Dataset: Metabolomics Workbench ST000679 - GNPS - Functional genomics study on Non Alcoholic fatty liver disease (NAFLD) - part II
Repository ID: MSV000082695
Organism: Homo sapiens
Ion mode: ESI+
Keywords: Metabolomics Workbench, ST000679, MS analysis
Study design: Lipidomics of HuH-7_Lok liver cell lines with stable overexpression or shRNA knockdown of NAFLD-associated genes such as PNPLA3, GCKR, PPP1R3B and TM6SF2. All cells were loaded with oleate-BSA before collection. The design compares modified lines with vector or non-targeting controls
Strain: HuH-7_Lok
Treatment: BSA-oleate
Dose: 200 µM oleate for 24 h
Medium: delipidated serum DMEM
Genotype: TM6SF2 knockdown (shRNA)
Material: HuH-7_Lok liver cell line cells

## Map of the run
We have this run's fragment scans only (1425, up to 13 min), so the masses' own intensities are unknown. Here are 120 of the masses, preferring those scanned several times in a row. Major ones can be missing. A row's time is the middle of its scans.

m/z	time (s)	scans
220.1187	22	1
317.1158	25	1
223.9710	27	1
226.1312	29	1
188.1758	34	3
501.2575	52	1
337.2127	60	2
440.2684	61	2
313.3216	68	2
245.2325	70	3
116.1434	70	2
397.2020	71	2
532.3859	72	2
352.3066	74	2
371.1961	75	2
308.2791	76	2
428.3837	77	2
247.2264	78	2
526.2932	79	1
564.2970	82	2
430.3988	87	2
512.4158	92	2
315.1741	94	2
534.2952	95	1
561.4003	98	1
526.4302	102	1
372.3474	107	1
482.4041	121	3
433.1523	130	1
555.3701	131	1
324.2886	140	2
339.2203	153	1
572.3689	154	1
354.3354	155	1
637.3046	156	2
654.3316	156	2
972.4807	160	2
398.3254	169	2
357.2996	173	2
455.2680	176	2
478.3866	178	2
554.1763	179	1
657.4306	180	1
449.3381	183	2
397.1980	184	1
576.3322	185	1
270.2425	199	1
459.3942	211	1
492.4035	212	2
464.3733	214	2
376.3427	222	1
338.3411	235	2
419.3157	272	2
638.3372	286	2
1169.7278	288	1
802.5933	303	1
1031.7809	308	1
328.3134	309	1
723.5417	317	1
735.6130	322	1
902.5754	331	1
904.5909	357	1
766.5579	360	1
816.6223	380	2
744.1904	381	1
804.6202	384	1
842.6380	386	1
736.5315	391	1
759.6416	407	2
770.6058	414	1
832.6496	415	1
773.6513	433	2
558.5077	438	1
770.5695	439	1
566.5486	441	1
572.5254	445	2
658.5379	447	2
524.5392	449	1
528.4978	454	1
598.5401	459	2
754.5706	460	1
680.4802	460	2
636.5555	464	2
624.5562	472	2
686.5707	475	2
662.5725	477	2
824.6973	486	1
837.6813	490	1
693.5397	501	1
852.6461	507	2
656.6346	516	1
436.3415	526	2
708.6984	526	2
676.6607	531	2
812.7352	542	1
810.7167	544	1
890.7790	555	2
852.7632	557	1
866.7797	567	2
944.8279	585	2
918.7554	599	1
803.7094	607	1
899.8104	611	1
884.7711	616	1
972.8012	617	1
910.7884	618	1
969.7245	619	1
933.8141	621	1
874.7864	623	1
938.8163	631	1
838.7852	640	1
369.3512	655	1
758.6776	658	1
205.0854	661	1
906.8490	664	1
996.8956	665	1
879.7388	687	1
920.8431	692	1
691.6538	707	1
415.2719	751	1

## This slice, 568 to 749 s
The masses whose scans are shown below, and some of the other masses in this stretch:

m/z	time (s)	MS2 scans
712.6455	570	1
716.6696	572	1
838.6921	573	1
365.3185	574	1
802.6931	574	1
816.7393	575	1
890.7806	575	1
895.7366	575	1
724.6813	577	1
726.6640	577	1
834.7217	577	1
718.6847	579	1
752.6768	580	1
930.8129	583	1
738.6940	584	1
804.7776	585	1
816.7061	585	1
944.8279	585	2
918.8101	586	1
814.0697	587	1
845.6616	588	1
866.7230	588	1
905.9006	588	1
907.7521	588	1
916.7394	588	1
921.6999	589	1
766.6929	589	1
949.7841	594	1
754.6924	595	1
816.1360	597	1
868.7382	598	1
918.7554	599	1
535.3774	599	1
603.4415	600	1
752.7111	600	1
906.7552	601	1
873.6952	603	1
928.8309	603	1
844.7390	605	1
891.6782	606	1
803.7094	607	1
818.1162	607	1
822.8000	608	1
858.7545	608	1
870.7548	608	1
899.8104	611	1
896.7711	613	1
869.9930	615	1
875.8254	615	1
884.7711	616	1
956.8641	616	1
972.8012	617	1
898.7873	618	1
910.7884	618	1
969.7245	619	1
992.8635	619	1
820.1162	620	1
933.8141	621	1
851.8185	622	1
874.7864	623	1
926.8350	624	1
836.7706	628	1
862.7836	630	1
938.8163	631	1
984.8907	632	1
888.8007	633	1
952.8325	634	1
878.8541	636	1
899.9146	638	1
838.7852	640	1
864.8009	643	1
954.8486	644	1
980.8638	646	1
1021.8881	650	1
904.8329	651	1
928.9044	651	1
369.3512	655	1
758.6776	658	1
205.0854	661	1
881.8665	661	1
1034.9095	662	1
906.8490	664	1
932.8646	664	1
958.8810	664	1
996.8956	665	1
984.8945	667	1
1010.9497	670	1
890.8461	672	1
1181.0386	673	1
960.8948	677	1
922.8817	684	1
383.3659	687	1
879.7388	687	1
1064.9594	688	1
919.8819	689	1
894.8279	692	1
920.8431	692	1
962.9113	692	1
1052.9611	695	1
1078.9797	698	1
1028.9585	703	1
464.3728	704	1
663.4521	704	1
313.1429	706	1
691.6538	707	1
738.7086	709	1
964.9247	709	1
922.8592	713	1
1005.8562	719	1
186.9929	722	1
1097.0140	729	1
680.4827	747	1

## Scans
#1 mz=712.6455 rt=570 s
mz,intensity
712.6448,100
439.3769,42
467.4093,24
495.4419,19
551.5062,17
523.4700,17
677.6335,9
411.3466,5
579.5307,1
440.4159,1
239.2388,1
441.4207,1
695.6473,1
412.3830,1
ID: Ion formula C43H86NO6+; adduct and structure open. (p = 1.00).
Peaks:
712.6448 = precursor
551.5062 = C35H67O4+
523.4700 = C33H63O4+
495.4419 = C31H59O4+
467.4093 = C29H55O4+
439.3769 = C27H51O4+
411.3466 = C25H47O4+

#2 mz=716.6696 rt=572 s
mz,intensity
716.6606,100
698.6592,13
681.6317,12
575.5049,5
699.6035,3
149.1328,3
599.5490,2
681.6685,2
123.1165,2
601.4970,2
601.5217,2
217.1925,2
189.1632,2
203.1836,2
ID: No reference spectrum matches. Tentative formulas, best first: C50H86NO+ 0.74. Under C50H86NO+: fragments: 698.6592 C50H84N+, 681.6317 C50H81+, 189.1632 C14H21+, 149.1328 C11H17+, 123.1165 C9H15+. Mass differences fit H2O to 698.6592, H2O + NH3 to 681.6317.

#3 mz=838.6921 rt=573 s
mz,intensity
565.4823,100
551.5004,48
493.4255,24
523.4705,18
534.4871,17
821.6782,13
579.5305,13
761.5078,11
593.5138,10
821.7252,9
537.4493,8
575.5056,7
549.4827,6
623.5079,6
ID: Likely formula C53H88O6 ([M+NH4]+, ion C53H92NO6+). (p = 0.97).
Peaks:
593.5138 = C37H69O5+
565.4823 = C35H65O5+
551.5004 = C35H67O4+
537.4493 = C33H61O5+
534.4871 = C34H64NO3+
523.4705 = C33H63O4+
493.4255 = C31H57O4+

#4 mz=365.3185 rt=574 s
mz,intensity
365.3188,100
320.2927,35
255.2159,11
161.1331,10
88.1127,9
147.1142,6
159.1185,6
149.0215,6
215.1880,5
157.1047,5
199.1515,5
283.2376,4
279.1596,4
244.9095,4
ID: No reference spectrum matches. No formula scored well. Small ions: 161.1331 C12H17+, 88.1127 C5H14N+.

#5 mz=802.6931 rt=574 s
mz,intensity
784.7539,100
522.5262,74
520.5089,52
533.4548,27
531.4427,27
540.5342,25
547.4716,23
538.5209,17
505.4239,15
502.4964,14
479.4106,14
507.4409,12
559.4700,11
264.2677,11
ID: Best ion formula, uncertain: C50H92NO6+. (p = 0.66).
Peaks:
559.4700 = C36H63O4+
547.4716 = C35H63O4+
540.5342 = C34H70NO3+
538.5209 = C34H68NO3+
533.4548 = C34H61O4+
531.4427 = C34H59O4+
522.5262 = C34H68NO2+
520.5089 = C34H66NO2+
507.4409 = C32H59O4+
505.4239 = C32H57O4+
502.4964 = C34H64NO+
479.4106 = C30H55O4+
264.2677 = C18H34N+

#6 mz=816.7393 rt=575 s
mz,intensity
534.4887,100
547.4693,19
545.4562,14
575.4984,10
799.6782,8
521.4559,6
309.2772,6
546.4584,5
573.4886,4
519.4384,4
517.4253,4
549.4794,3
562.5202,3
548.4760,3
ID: Best ion formula, uncertain: C52H98NO5+. (p = 0.56).
Peaks:
573.4886 = C37H65O4+
547.4693 = C35H63O4+
545.4562 = C35H61O4+
534.4887 = C34H64NO3+
521.4559 = C33H61O4+
519.4384 = C33H59O4+
309.2772 = C20H37O2+

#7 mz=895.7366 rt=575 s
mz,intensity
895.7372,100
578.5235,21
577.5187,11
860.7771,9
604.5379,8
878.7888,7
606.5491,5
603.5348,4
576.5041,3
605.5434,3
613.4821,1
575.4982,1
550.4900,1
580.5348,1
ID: Best ion formula, uncertain: C55H100NaO7+.
Peaks:
895.7372 = precursor
575.4982 = C35H68NaO4+

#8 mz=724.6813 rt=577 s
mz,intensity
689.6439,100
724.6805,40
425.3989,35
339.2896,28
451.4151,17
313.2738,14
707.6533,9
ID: Level 3: DG 42:1 | C45H86O5 | [M+NH4]+.
Peaks:
724.6805 = precursor
707.6533 = C45H87O5+ loss of NH3
689.6439 = C45H85O4+ loss of H2O + NH3
451.4151 = C29H55O3+
425.3989 = C27H53O3+
339.2896 = C21H39O3+
313.2738 = C19H37O3+

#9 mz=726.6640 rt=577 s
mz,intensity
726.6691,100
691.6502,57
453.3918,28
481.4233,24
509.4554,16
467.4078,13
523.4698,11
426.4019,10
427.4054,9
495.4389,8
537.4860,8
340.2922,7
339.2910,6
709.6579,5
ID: The ion is best explained as C44H88NO6+.
Peaks:
537.4860 = C34H65O4+
523.4698 = C33H63O4+
509.4554 = C32H61O4+
495.4389 = C31H59O4+
481.4233 = C30H57O4+
467.4078 = C29H55O4+
453.3918 = C28H53O4+

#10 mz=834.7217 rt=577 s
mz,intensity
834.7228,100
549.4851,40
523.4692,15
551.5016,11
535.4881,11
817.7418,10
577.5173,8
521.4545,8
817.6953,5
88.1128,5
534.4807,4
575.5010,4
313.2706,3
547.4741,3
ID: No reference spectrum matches. No formula scored well. Mass differences fit NH3 to 817.6953. Small ions: 88.1128 C5H14N+.

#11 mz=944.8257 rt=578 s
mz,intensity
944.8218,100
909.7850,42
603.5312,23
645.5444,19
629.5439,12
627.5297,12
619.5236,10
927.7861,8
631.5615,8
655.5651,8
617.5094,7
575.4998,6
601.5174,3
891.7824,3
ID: Best ion formula, uncertain: C59H110NO7+.
Peaks:
944.8218 = precursor
909.7850 = C59H105O6+ loss of H2O + NH3
891.7824 = C59H103O5+ loss of 2 H2O + NH3
655.5651 = C43H75O4+
645.5444 = C41H73O5+
603.5312 = C39H71O4+
601.5174 = C39H69O4+
575.4998 = C37H67O4+

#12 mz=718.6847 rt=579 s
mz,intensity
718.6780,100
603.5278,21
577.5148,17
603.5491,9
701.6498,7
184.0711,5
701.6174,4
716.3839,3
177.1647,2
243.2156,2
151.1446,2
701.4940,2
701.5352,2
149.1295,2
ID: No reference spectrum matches. No formula scored well.

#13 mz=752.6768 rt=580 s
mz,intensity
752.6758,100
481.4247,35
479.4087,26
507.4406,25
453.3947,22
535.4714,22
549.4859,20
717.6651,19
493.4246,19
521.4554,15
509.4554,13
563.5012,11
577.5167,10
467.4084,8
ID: Ion formula C46H90NO6+; adduct and structure open. (p = 1.00).
Peaks:
752.6758 = precursor
717.6651 = C46H87NO4+•
577.5167 = C37H69O4+
563.5012 = C36H67O4+
549.4859 = C35H65O4+
535.4714 = C34H63O4+
521.4554 = C33H61O4+
509.4554 = C32H61O4+
507.4406 = C32H59O4+
493.4246 = C31H57O4+
481.4247 = C30H57O4+
479.4087 = C30H55O4+
467.4084 = C29H55O4+
453.3947 = C28H53O4+

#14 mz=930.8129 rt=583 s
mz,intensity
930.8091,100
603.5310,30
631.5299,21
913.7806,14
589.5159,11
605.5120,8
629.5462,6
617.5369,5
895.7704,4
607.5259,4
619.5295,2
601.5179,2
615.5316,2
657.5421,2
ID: Best ion formula, uncertain: C58H108NO7+.
Peaks:
930.8091 = precursor
913.7806 = C58H105O7+ loss of NH3
895.7704 = C58H103O6+ loss of H2O + NH3
657.5421 = C42H73O5+
631.5299 = C40H71O5+
629.5462 = C41H73O4+
619.5295 = C39H71O5+
617.5369 = C36H73O7+
615.5316 = C40H71O4+
607.5259 = C38H71O5+
605.5120 = C38H69O5+
603.5310 = C39H71O4+
601.5179 = C39H69O4+
589.5159 = C38H69O4+

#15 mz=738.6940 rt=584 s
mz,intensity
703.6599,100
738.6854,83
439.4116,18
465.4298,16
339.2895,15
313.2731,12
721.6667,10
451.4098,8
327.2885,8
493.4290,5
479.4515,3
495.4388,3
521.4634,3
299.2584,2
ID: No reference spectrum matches. Tentative formulas, best first: C46H92NO5+ 0.71. If right, neutral C46H88O5, [M+NH4]+. Under C46H92NO5+: assigned product ions: 721.6667 C46H89O5+, 703.6599 C46H87O4+, 465.4298 C30H57O3+, 339.2895 C21H39O3+, 327.2885 C20H39O3+, 313.2731 C19H37O3+. Mass differences fit NH3 to 721.6667.

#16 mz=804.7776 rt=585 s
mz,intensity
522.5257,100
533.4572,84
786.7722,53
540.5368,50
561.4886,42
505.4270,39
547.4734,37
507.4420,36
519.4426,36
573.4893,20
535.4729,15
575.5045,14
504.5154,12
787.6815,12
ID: Best ion formula, uncertain: C52H102NO4+.

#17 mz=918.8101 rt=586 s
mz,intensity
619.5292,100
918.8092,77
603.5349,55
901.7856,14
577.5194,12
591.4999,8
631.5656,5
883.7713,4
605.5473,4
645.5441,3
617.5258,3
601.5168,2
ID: Best ion formula, uncertain: C57H108NO7+.
Peaks:
918.8092 = precursor
901.7856 = C57H105O7+ loss of NH3
631.5656 = C41H75O4+
619.5292 = C39H71O5+
603.5349 = C39H71O4+
591.4999 = C37H67O5+
577.5194 = C37H69O4+

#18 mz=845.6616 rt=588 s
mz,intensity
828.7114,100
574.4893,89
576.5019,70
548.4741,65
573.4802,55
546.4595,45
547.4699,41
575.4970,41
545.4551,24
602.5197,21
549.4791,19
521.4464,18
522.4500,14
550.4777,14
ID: Ion formula C53H90NaO6+; adduct and structure open. Another ion of the same compound would help confirm this.

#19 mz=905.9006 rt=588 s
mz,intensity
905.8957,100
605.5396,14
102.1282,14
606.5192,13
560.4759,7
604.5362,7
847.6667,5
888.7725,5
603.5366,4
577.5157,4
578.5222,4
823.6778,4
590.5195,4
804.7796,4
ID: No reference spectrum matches. No formula scored well. Small ions: 102.1282 C6H16N+.

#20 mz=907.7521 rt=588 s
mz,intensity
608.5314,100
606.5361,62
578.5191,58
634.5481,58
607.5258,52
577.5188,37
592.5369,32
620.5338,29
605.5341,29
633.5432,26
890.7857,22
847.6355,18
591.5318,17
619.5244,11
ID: Best ion formula, uncertain: C57H99N2O6+. Another ion of the same compound would help confirm this. (p = 0.79).
Peaks:
633.5432 = C40H73O5+
620.5338 = C39H72O5+•
607.5258 = C38H71O5+
605.5341 = C38H71NO4+•
578.5191 = C39H66N2O+•
577.5188 = C37H69O4+

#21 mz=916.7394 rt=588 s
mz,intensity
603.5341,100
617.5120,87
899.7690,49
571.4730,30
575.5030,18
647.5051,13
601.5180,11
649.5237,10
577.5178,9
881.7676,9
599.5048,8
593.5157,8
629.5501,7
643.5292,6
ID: [M+NH4]+ of TG 56:10, C59H94O6 (rule-based lipid annotation).
Peaks:
649.5237 = C39H71NO6+•
647.5051 = C43H67O4+
643.5292 = C41H71O5+
629.5501 = C41H73O4+
617.5120 = C39H69O5+
603.5341 = C39H71O4+
601.5180 = C39H69O4+
599.5048 = C39H67O4+
593.5157 = C37H69O5+
577.5178 = C37H69O4+
575.5030 = C37H67O4+
571.4730 = C37H63O4+

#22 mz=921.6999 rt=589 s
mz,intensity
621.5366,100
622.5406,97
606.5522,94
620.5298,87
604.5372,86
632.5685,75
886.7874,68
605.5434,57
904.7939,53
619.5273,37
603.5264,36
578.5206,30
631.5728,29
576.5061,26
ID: Elutes with scan 21, and together they fit one molecule, C59H94O6, as [M+NH4]+ there and [M+Na]+ here. So this ion is probably C59H94NaO6+.

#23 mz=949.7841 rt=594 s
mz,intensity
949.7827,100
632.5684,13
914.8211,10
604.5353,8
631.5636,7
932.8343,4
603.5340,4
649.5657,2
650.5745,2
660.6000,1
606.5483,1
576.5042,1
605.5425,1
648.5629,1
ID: Ion formula C59H106NaO7+; adduct and structure open. Another ion of the same compound would help confirm this.

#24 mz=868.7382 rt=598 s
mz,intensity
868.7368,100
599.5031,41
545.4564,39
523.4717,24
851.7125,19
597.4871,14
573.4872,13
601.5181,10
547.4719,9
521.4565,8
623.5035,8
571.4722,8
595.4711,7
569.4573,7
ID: Lipid: TG 52:6 (C55H94O6, [M+NH4]+).
Peaks:
868.7368 = precursor
851.7125 = C55H95O6+ loss of NH3
623.5035 = C41H67O4+
601.5181 = C39H69O4+
599.5031 = C39H67O4+
597.4871 = C39H65O4+
595.4711 = C39H63O4+
573.4872 = C37H65O4+
571.4722 = C37H63O4+
569.4573 = C37H61O4+
547.4719 = C35H63O4+
545.4564 = C35H61O4+
523.4717 = C33H63O4+
521.4565 = C33H61O4+

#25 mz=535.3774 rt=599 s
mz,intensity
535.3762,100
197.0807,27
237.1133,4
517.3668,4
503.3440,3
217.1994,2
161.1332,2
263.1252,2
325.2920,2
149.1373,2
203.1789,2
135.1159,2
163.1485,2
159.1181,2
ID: Best ion formula, uncertain: C35H51O4+. (p = 0.69).
Peaks:
535.3762 = precursor
517.3668 = C35H49O3+ loss of H2O
237.1133 = C13H17O4+
203.1789 = C15H23+
197.0807 = C10H13O4+
163.1485 = C12H19+
161.1332 = C12H17+
135.1159 = C10H15+

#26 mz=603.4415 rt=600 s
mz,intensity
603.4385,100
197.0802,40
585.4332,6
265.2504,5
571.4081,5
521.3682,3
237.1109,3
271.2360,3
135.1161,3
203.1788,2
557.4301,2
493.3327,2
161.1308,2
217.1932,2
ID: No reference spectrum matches. No formula scored well. Mass differences fit H2O to 585.4332. Small ions: 135.1161 C10H15+.

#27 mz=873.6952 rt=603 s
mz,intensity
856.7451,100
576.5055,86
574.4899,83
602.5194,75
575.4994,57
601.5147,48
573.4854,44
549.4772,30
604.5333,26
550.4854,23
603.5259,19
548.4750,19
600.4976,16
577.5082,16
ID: Elutes with scan 24, and together they fit one molecule, C55H94O6, as [M+NH4]+ there and [M+Na]+ here. That would make the ion C55H94NaO6+.
Peaks:
601.5147 = C37H70NaO4+
575.4994 = C35H68NaO4+

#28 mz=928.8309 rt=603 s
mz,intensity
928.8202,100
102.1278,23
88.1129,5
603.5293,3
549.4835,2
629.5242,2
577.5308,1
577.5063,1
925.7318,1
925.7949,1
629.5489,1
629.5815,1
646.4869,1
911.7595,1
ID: Ion formula C59H110NO6+; adduct and structure open. A better scan would help confirm this. (p = 0.97).
Peaks:
629.5489 = C41H73O4+

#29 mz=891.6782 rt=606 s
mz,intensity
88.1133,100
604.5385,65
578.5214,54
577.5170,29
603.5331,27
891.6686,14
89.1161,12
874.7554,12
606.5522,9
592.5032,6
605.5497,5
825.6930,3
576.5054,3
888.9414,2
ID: Best ion formula, uncertain: C55H96KO6+. Another ion of the same compound would help confirm this.

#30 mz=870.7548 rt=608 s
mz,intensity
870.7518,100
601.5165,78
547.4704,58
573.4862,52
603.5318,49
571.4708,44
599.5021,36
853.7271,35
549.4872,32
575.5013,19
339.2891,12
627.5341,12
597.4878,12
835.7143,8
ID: Lipid: TG 52:5 (C55H96O6, [M+NH4]+).
Peaks:
870.7518 = precursor
853.7271 = C55H97O6+ loss of NH3
835.7143 = C55H95O5+ loss of H2O + NH3
627.5341 = C41H71O4+
603.5318 = C39H71O4+
601.5165 = C39H69O4+
599.5021 = C39H67O4+
597.4878 = C39H65O4+
575.5013 = C37H67O4+
573.4862 = C37H65O4+
571.4708 = C37H63O4+
549.4872 = C35H65O4+
547.4704 = C35H63O4+
339.2891 = C21H39O3+

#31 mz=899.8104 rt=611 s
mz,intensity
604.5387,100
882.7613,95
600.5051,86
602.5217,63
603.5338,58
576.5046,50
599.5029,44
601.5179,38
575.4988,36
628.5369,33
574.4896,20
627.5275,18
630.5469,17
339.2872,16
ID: Best ion formula, uncertain: C58H107O6+. Another ion of the same compound would help confirm this.

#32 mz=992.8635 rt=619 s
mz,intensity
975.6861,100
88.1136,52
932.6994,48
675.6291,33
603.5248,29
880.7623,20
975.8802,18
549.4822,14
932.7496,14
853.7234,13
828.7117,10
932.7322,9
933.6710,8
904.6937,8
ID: Best ion formula, uncertain: C64H114NO6+.

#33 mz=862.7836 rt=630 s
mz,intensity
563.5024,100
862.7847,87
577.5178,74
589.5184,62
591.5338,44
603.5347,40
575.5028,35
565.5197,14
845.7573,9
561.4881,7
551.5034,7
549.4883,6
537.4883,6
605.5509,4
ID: [M+NH4]+ of TG 51:2, C54H100O6 (rule-based lipid annotation). Sum composition; the individual chains are not resolved.
Peaks:
862.7847 = precursor
845.7573 = C54H101O6+ loss of NH3
603.5347 = C39H71O4+
591.5338 = C38H71O4+
589.5184 = C38H69O4+
577.5178 = C37H69O4+
575.5028 = C37H67O4+
565.5197 = C36H69O4+
563.5024 = C36H67O4+
561.4881 = C36H65O4+
551.5034 = C35H67O4+
549.4883 = C35H65O4+
537.4883 = C34H65O4+

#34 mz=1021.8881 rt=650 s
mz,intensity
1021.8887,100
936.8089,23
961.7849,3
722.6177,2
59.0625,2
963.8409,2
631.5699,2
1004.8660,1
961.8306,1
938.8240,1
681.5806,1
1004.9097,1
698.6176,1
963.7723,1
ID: Best ion formula, uncertain: C65H117N2O6+. Another ion of the same compound would help confirm this. (p = 0.70).
Peaks:
1021.8887 = precursor
1004.8660 = C65H114NO6+ loss of NH3
963.8409 = C63H111O6+ loss of C2H6N2
961.8306 = C62H109N2O5+ loss of C3H8O

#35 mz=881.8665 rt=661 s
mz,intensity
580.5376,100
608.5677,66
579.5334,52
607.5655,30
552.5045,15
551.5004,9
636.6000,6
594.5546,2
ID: Best ion formula, uncertain: C55H113N2O5+. Another ion of the same compound would help confirm this.

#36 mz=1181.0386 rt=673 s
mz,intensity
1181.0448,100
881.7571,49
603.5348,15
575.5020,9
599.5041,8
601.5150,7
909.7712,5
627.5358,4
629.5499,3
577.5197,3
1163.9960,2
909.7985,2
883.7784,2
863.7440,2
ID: Best ion formula, uncertain: C75H138NO8+. (p = 0.65).
Peaks:
1181.0448 = precursor
883.7784 = C57H103O6+
881.7571 = C57H101O6+
863.7440 = C57H99O5+

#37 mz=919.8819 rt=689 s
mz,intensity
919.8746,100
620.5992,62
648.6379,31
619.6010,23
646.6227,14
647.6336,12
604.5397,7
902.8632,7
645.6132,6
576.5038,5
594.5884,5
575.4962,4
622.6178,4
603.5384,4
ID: Best ion formula, uncertain: C59H116NO5+. What was isolated is the M+1 isotope of that ion. (p = 0.71)

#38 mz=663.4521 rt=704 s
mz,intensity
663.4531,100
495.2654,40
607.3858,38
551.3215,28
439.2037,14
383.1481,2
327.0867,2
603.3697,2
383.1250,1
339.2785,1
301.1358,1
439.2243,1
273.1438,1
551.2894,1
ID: Best ion formula, uncertain: C42H64O4P+. A better scan would help confirm this.

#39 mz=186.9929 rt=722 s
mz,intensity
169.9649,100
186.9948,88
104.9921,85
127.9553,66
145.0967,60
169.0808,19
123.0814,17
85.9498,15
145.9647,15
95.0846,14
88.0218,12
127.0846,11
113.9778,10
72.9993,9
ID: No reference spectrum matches. No formula scored well.

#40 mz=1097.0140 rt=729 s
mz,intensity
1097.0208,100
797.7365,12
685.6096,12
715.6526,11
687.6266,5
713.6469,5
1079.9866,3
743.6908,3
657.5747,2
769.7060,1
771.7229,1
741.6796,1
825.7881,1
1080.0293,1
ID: Best ion formula, uncertain: C71H134NO6+. (p = 0.57).
Peaks:
1097.0208 = precursor
825.7881 = C52H105O6+
797.7365 = C53H97O4+
771.7229 = C51H95O4+
769.7060 = C51H93O4+
743.6908 = C49H91O4+
713.6469 = C47H85O4+
687.6266 = C45H83O4+
685.6096 = C45H81O4+

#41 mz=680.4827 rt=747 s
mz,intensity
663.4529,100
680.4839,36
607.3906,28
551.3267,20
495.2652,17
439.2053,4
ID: [M+NH4]+ of C42H63O4P, probably Tris(2,4-di-tert-butylphenyl)phosphate, CC(C)(C)c1ccc(OP(=O)(Oc2ccc(C(C)(C)C)cc2C(C)(C)C)Oc2ccc(C(C)(C)C)cc2C(C)(C)C)c(C(C)(C)C)c1. (p = 0.73).
Peaks:
680.4839 = precursor
663.4529 = C42H64O4P+ loss of NH3
607.3906 = C38H56O4P+ loss of C4H11N
551.3267 = C34H48O4P+
495.2652 = C30H40O4P+
Structure candidates for C42H63O4P [M+NH4]+, most likely first:
Tris(2,4-di-tert-butylphenyl)phosphate, CC(C)(C)c1ccc(OP(=O)(Oc2ccc(C(C)(C)C)cc2C(C)(C)C)Oc2ccc(C(C)(C)C)cc2C(C)(C)C)c(C(C)(C)C)c1, p=0.73
tris(3,5-ditert-butylphenyl) phosphate, CC(C)(C)c1cc(OP(=O)(Oc2cc(C(C)(C)C)cc(C(C)(C)C)c2)Oc2cc(C(C)(C)C)cc(C(C)(C)C)c2)cc(C(C)(C)C)c1, p=0.04
something else, p=0.23

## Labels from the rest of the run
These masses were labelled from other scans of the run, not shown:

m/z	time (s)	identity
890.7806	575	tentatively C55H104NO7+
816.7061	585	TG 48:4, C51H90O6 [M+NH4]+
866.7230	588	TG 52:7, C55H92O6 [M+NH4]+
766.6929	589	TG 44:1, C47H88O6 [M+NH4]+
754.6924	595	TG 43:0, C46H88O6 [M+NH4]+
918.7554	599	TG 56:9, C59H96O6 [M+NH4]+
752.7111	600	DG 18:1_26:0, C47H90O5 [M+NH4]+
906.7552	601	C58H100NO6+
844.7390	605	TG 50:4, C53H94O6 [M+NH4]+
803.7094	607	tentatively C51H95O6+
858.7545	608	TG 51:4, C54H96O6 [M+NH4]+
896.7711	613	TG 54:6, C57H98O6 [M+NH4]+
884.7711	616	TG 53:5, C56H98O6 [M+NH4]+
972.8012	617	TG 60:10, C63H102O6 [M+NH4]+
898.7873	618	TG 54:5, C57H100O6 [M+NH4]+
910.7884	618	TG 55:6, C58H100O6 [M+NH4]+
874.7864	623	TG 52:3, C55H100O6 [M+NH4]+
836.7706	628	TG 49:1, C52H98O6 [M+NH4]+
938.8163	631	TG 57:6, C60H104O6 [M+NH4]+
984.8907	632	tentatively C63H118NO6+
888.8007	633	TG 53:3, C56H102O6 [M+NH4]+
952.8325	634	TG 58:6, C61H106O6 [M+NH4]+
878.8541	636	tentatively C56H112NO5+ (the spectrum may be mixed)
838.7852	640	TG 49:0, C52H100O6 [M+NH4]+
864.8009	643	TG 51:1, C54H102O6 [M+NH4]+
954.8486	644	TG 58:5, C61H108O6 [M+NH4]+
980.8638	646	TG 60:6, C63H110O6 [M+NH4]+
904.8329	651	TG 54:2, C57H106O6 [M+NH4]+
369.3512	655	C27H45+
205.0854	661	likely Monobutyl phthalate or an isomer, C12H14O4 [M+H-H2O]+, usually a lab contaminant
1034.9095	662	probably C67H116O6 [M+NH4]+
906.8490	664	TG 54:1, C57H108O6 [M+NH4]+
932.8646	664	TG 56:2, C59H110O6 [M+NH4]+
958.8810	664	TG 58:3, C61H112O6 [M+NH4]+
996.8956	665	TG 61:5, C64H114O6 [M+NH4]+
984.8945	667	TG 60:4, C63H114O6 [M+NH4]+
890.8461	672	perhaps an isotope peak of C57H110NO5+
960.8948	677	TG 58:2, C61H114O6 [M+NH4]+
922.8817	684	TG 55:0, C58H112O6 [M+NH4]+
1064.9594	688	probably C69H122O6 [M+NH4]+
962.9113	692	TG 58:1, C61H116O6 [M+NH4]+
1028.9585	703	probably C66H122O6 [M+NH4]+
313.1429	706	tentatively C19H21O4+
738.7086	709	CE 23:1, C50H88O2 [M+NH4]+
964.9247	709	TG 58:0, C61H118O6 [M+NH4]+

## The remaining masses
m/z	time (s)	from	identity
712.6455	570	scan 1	C43H86NO6+
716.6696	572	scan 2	unknown
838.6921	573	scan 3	probably C53H88O6 [M+NH4]+
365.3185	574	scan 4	unknown
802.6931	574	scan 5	tentatively C50H92NO6+
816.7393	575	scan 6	tentatively C52H98NO5+
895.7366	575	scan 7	tentatively C55H100NaO7+
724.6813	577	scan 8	DG 42:1, C45H86O5 [M+NH4]+
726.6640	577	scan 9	C44H88NO6+
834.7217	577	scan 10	unknown
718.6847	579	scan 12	unknown
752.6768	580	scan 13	C46H90NO6+
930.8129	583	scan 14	tentatively C58H108NO7+
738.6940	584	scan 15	unknown
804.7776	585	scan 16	tentatively C52H102NO4+
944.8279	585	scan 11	tentatively C59H110NO7+
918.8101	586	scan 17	tentatively C57H108NO7+
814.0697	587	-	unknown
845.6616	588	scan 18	probably C53H90NaO6+
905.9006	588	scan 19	unknown
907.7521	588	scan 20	tentatively C57H99N2O6+
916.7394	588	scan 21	TG 56:10, C59H94O6 [M+NH4]+
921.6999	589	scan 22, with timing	probably [M+Na]+ of the molecule that gives 916.7394 (TG 56:10)
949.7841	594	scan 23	probably C59H106NaO7+
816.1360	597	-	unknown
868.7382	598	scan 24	TG 52:6, C55H94O6 [M+NH4]+
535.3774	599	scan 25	tentatively C35H51O4+
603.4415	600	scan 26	unknown
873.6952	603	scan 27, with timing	probably [M+Na]+ of the molecule that gives 868.7382 (TG 52:6)
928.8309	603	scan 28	probably C59H110NO6+
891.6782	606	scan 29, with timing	probably [M+K]+ of the molecule that gives 870.7548 (TG 52:5)
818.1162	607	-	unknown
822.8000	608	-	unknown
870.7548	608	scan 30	TG 52:5, C55H96O6 [M+NH4]+
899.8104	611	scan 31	tentatively C58H107O6+
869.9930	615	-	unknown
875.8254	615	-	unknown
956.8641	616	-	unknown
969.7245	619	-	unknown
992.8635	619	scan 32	tentatively C64H114NO6+
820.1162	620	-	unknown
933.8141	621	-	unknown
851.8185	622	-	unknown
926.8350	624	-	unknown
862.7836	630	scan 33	TG 51:2, C54H100O6 [M+NH4]+
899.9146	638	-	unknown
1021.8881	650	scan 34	tentatively C65H117N2O6+
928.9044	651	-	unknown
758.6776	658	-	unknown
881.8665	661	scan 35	tentatively C55H113N2O5+
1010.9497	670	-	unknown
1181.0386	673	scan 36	tentatively C75H138NO8+
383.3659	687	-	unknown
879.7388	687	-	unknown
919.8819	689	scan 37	perhaps an isotope peak of C59H116NO5+
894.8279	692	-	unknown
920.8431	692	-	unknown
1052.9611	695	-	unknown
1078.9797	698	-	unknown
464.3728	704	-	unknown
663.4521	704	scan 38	tentatively C42H64O4P+
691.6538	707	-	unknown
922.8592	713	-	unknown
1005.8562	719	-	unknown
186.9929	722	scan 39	unknown
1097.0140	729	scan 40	tentatively C71H134NO6+
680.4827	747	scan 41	likely Tris(2,4-di-tert-butylphenyl)phosphate, C42H63O4P [M+NH4]+, usually a lab contaminant

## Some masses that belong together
- At 588 s, 2 masses probably come from one molecule, TG 56:10 (C59H94O6): 916.7394 [M+NH4]+ and 921.6999 [M+Na]+.
- At 598 s, 2 masses probably come from one molecule, TG 52:6 (C55H94O6): 868.7382 [M+NH4]+ and 873.6952 [M+Na]+.
- At 608 s, 2 masses probably come from one molecule, TG 52:5 (C55H96O6): 870.7548 [M+NH4]+ and 891.6782 [M+K]+.